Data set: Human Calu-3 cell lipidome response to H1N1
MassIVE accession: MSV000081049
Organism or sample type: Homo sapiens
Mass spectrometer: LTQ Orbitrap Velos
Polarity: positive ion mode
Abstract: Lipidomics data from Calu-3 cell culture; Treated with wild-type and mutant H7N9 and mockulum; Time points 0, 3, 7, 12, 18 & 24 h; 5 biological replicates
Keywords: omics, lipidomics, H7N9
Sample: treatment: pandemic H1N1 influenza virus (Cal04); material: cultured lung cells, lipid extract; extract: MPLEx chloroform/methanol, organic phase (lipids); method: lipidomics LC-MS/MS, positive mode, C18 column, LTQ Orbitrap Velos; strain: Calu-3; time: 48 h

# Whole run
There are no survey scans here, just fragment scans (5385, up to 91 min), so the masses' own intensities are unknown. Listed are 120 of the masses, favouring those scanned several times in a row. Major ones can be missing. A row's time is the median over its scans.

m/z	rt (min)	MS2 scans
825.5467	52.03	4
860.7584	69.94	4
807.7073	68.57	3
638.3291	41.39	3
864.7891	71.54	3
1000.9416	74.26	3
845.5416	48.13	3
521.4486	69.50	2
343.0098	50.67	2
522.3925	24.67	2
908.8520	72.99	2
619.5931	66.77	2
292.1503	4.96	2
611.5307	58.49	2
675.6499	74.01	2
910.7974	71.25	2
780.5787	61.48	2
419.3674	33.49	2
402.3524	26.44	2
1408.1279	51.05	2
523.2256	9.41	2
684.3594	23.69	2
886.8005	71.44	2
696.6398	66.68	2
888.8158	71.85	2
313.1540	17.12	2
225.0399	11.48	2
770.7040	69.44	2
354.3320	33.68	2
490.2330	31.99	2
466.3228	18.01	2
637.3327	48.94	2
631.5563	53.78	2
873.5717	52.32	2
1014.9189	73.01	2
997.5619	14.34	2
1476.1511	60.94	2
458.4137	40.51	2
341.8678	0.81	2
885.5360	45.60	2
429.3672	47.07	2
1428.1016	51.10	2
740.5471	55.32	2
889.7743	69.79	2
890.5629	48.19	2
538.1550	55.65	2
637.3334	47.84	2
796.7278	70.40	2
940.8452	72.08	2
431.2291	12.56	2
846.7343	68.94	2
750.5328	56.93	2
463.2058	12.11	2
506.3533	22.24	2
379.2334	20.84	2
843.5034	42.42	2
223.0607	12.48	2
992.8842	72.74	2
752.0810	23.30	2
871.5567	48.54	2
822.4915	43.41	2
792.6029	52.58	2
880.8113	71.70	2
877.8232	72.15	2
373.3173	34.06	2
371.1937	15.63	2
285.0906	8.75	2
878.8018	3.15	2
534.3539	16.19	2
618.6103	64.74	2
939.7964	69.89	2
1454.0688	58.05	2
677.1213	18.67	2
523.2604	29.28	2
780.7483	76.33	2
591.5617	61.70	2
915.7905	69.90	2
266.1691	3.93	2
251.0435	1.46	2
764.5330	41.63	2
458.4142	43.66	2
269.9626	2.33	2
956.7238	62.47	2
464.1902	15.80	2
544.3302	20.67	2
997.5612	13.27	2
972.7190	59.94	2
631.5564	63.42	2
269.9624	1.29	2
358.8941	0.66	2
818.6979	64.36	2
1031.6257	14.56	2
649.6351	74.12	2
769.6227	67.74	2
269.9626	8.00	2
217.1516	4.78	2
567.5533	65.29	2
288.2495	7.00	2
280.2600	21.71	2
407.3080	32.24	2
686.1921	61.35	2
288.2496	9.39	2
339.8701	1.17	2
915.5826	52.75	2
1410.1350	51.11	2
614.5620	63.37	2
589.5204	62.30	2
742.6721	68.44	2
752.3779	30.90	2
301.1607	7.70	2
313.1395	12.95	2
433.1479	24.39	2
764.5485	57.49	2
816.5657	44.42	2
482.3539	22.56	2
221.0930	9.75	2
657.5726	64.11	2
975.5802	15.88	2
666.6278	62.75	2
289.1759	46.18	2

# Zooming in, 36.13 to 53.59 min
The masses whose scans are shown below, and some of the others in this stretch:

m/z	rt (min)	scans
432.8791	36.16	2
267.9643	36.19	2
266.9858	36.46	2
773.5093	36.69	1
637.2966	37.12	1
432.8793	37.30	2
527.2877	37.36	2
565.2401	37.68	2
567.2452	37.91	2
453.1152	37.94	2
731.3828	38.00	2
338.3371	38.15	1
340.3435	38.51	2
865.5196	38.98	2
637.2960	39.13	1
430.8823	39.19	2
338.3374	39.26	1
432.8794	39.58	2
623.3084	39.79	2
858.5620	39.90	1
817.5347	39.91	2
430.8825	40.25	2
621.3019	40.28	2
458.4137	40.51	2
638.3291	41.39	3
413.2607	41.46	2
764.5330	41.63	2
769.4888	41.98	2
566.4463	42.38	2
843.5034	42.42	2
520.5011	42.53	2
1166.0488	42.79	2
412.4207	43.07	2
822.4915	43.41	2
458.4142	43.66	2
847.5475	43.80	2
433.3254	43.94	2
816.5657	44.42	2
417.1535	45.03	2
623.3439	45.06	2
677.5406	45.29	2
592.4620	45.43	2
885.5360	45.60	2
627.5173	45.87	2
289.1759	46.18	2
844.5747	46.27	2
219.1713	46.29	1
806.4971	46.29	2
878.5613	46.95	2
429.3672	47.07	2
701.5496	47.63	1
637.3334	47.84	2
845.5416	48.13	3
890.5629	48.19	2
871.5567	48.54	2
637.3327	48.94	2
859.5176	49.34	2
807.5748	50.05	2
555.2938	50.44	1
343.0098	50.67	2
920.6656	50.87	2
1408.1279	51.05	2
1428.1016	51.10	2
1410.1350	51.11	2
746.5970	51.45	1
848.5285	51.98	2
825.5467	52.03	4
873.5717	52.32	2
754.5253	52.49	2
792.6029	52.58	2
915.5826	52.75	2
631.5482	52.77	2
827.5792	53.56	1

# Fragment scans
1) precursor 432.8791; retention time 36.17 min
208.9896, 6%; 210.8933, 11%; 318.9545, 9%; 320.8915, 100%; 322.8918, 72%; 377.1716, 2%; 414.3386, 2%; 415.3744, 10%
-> Reads as inorganic or metal-containing ion. This scan alone may not settle the call.

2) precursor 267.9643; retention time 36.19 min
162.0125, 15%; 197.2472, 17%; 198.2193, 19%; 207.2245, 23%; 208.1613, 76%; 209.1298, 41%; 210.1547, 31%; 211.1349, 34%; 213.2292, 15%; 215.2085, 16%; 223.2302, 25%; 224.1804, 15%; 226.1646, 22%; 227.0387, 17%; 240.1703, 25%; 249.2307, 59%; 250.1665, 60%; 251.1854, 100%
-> Reads as inorganic or metal-containing ion. This scan alone may not settle the call.

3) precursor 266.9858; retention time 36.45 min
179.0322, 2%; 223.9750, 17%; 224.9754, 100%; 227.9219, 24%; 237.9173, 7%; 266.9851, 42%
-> Reads as inorganic or metal-containing ion.

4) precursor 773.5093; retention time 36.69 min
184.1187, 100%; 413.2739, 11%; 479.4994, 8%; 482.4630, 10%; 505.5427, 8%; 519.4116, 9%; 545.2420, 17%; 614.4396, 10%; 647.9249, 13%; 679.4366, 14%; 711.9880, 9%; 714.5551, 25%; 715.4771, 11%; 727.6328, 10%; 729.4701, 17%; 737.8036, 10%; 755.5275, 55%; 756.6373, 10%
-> Ion formula probably C40H74N2O10P+. This scan alone may not settle the call.

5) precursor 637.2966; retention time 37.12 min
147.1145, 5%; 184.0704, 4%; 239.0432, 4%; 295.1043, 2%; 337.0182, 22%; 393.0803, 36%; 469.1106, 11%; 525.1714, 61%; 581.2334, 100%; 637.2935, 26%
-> Precursor loses C4H8 to 581.2334. Candidate ion formulas, none certain: C31H45N2O12+ 0.10. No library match.

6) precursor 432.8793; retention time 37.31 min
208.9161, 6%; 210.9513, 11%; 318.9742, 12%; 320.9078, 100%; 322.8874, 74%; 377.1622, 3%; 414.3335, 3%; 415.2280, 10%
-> Reads as inorganic or metal-containing ion. This scan alone may not settle the call.

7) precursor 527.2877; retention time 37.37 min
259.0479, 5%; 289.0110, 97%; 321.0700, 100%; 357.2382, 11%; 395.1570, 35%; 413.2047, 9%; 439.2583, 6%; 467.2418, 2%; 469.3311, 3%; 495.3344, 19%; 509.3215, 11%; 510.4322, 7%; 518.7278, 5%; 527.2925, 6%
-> Ion formula probably C28H39N4O6+. This scan alone may not settle the call.

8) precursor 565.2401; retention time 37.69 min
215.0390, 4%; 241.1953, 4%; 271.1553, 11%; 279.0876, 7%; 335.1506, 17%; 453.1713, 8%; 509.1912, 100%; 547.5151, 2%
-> Candidate ion formulas, none certain: C30H38NaO9+ 0.50. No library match.

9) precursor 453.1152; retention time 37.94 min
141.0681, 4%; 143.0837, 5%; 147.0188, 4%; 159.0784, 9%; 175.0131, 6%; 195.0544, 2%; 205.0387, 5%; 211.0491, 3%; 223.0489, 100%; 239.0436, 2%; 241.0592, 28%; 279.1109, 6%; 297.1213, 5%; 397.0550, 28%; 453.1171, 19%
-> Ion formula probably C22H22NaO9+. This scan alone may not settle the call. Much of the strong signal is not assigned to this ion.

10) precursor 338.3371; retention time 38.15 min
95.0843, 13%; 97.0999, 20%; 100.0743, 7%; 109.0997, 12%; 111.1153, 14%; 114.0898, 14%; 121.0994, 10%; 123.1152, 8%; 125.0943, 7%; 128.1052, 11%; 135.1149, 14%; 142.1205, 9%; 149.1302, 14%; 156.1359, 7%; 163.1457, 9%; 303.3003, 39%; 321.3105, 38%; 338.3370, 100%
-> Precursor loses NH3 to 321.3105, H2O + NH3 to 303.3003. Formula: undetermined. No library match.

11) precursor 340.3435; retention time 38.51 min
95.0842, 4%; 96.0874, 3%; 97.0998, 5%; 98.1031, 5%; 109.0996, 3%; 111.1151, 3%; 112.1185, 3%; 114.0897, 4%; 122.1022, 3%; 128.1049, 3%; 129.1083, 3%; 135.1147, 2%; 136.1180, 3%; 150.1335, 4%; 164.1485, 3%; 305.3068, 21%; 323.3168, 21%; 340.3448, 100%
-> Precursor loses NH3 to 323.3168, H2O + NH3 to 305.3068. Formula: undetermined. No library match.

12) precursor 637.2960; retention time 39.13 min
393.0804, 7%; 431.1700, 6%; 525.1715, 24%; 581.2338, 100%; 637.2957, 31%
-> Precursor loses C4H8 to 581.2338. Candidate ion formulas, none certain: C31H45N2O12+ 0.13. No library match.

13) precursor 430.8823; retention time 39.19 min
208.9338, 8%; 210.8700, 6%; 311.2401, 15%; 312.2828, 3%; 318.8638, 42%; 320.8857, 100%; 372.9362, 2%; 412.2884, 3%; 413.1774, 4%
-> Reads as inorganic or metal-containing ion.

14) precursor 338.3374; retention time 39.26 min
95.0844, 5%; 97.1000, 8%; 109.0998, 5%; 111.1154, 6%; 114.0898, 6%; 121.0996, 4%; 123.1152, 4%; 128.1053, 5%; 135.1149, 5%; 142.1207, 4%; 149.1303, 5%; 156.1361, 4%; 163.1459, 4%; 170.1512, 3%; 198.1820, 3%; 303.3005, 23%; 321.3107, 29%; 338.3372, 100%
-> Precursor loses NH3 to 321.3107, H2O + NH3 to 303.3005. Formula: undetermined. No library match.

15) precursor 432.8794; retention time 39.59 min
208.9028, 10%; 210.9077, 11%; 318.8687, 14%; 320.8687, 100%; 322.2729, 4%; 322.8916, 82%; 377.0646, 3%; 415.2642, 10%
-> Reads as inorganic or metal-containing ion. This scan alone may not settle the call.

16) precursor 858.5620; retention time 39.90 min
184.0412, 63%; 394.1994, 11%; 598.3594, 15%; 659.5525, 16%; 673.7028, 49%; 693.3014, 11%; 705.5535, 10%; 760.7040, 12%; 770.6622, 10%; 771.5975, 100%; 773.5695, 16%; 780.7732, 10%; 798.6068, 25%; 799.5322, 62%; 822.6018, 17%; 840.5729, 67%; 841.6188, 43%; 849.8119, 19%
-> Ion formula probably C44H81N3O11P+. This ion alone may not settle the call.

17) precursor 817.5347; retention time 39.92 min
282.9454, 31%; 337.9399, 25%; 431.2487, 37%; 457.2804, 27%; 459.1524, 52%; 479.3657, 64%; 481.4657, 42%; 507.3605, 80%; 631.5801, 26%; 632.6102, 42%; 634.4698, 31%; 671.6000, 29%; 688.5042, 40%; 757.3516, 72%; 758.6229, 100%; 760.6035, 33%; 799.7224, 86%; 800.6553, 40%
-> Ion formula probably C42H78N2O11P+. This scan alone may not settle the call.

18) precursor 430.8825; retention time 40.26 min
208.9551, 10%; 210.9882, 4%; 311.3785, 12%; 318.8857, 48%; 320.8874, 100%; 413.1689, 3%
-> Reads as inorganic or metal-containing ion.

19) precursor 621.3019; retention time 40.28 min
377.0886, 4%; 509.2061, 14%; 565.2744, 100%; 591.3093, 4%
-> Candidate ion formulas, none certain: C31H45N2O11+ 0.13. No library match.

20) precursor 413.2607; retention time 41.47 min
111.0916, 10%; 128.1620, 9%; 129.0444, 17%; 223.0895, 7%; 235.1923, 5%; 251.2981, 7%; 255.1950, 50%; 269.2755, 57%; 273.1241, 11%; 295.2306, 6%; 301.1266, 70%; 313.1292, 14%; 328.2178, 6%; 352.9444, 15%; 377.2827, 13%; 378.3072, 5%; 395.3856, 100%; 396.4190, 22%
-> Precursor loses HCl to 377.2827. Small ions: 129.0444 C8H5N2+, 111.0916 C6H11N2+. Formula: undetermined. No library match.

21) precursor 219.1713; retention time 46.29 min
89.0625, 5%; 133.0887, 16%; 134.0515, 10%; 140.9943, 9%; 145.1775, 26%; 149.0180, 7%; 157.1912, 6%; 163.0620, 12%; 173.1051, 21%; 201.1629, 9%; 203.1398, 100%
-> Candidate ion formulas, none certain: C10H23N2O3+ 0.28. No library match.

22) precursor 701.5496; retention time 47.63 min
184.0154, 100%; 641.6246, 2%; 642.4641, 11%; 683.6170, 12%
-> Candidate ion formulas, none certain: C47H73O4+ 0.27. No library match.

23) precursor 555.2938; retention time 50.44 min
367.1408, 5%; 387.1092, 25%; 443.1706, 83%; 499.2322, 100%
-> Precursor loses C4H8 to 499.2322. Candidate ion formulas, none certain: C32H43O8+ 0.39. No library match.

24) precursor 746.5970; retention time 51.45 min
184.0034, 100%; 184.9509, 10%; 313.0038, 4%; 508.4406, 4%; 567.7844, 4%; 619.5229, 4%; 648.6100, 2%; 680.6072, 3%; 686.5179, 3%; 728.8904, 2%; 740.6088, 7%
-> Candidate ion formulas, none certain: C42H86NO5P2+ 0.15. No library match.

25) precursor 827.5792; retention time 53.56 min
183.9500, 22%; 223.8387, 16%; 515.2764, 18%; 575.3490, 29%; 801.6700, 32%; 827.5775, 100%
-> Ion formula probably C46H84O10P+.

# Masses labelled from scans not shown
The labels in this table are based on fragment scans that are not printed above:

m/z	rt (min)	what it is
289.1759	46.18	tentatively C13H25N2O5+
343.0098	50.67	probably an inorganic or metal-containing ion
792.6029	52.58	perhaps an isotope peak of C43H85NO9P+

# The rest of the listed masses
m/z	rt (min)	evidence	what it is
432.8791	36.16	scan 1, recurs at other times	probably an inorganic or metal-containing ion (perhaps background, or a peak's tail)
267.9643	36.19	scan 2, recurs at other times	probably an inorganic or metal-containing ion (perhaps background, or a peak's tail)
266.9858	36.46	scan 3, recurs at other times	probably an inorganic or metal-containing ion (perhaps background, or a peak's tail)
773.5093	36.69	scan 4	tentatively C40H74N2O10P+
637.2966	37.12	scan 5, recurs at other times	no label (perhaps background, or a peak's tail)
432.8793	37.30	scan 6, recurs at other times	probably an inorganic or metal-containing ion (perhaps background, or a peak's tail)
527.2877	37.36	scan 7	tentatively C28H39N4O6+
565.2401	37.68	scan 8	no label
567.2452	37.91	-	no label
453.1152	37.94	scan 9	tentatively C22H22NaO9+ (the spectrum may be mixed)
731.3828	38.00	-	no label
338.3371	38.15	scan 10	no label
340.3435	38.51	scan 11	no label
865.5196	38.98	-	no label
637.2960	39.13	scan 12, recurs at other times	no label (perhaps background, or a peak's tail)
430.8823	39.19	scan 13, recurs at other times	probably an inorganic or metal-containing ion (perhaps background, or a peak's tail)
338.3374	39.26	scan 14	no label
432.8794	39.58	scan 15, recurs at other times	probably an inorganic or metal-containing ion (perhaps background, or a peak's tail)
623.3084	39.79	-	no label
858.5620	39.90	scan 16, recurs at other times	tentatively C44H81N3O11P+ (perhaps background, or a peak's tail)
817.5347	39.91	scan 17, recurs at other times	tentatively C42H78N2O11P+ (perhaps background, or a peak's tail)
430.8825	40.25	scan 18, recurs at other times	probably an inorganic or metal-containing ion (perhaps background, or a peak's tail)
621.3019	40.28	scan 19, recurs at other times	no label (perhaps background, or a peak's tail)
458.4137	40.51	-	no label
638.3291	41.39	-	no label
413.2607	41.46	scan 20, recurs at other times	no label (perhaps background, or a peak's tail)
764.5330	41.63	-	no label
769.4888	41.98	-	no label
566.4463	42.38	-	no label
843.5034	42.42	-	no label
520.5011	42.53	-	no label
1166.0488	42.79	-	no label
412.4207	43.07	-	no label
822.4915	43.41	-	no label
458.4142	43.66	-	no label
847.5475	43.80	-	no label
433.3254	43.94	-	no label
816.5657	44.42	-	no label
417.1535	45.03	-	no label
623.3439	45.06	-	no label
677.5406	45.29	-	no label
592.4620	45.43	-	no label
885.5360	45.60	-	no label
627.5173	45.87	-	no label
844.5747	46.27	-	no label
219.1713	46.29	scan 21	no label
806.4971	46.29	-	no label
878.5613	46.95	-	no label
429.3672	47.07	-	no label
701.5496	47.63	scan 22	no label
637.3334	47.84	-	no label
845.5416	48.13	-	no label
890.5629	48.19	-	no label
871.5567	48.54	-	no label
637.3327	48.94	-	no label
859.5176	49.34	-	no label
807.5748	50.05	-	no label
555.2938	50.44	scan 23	no label
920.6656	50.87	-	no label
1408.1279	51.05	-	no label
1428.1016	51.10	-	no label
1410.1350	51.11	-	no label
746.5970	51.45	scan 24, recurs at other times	no label (perhaps background, or a peak's tail)
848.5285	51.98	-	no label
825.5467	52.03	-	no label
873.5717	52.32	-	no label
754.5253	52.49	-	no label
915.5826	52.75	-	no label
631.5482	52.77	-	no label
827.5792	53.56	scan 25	tentatively C46H84O10P+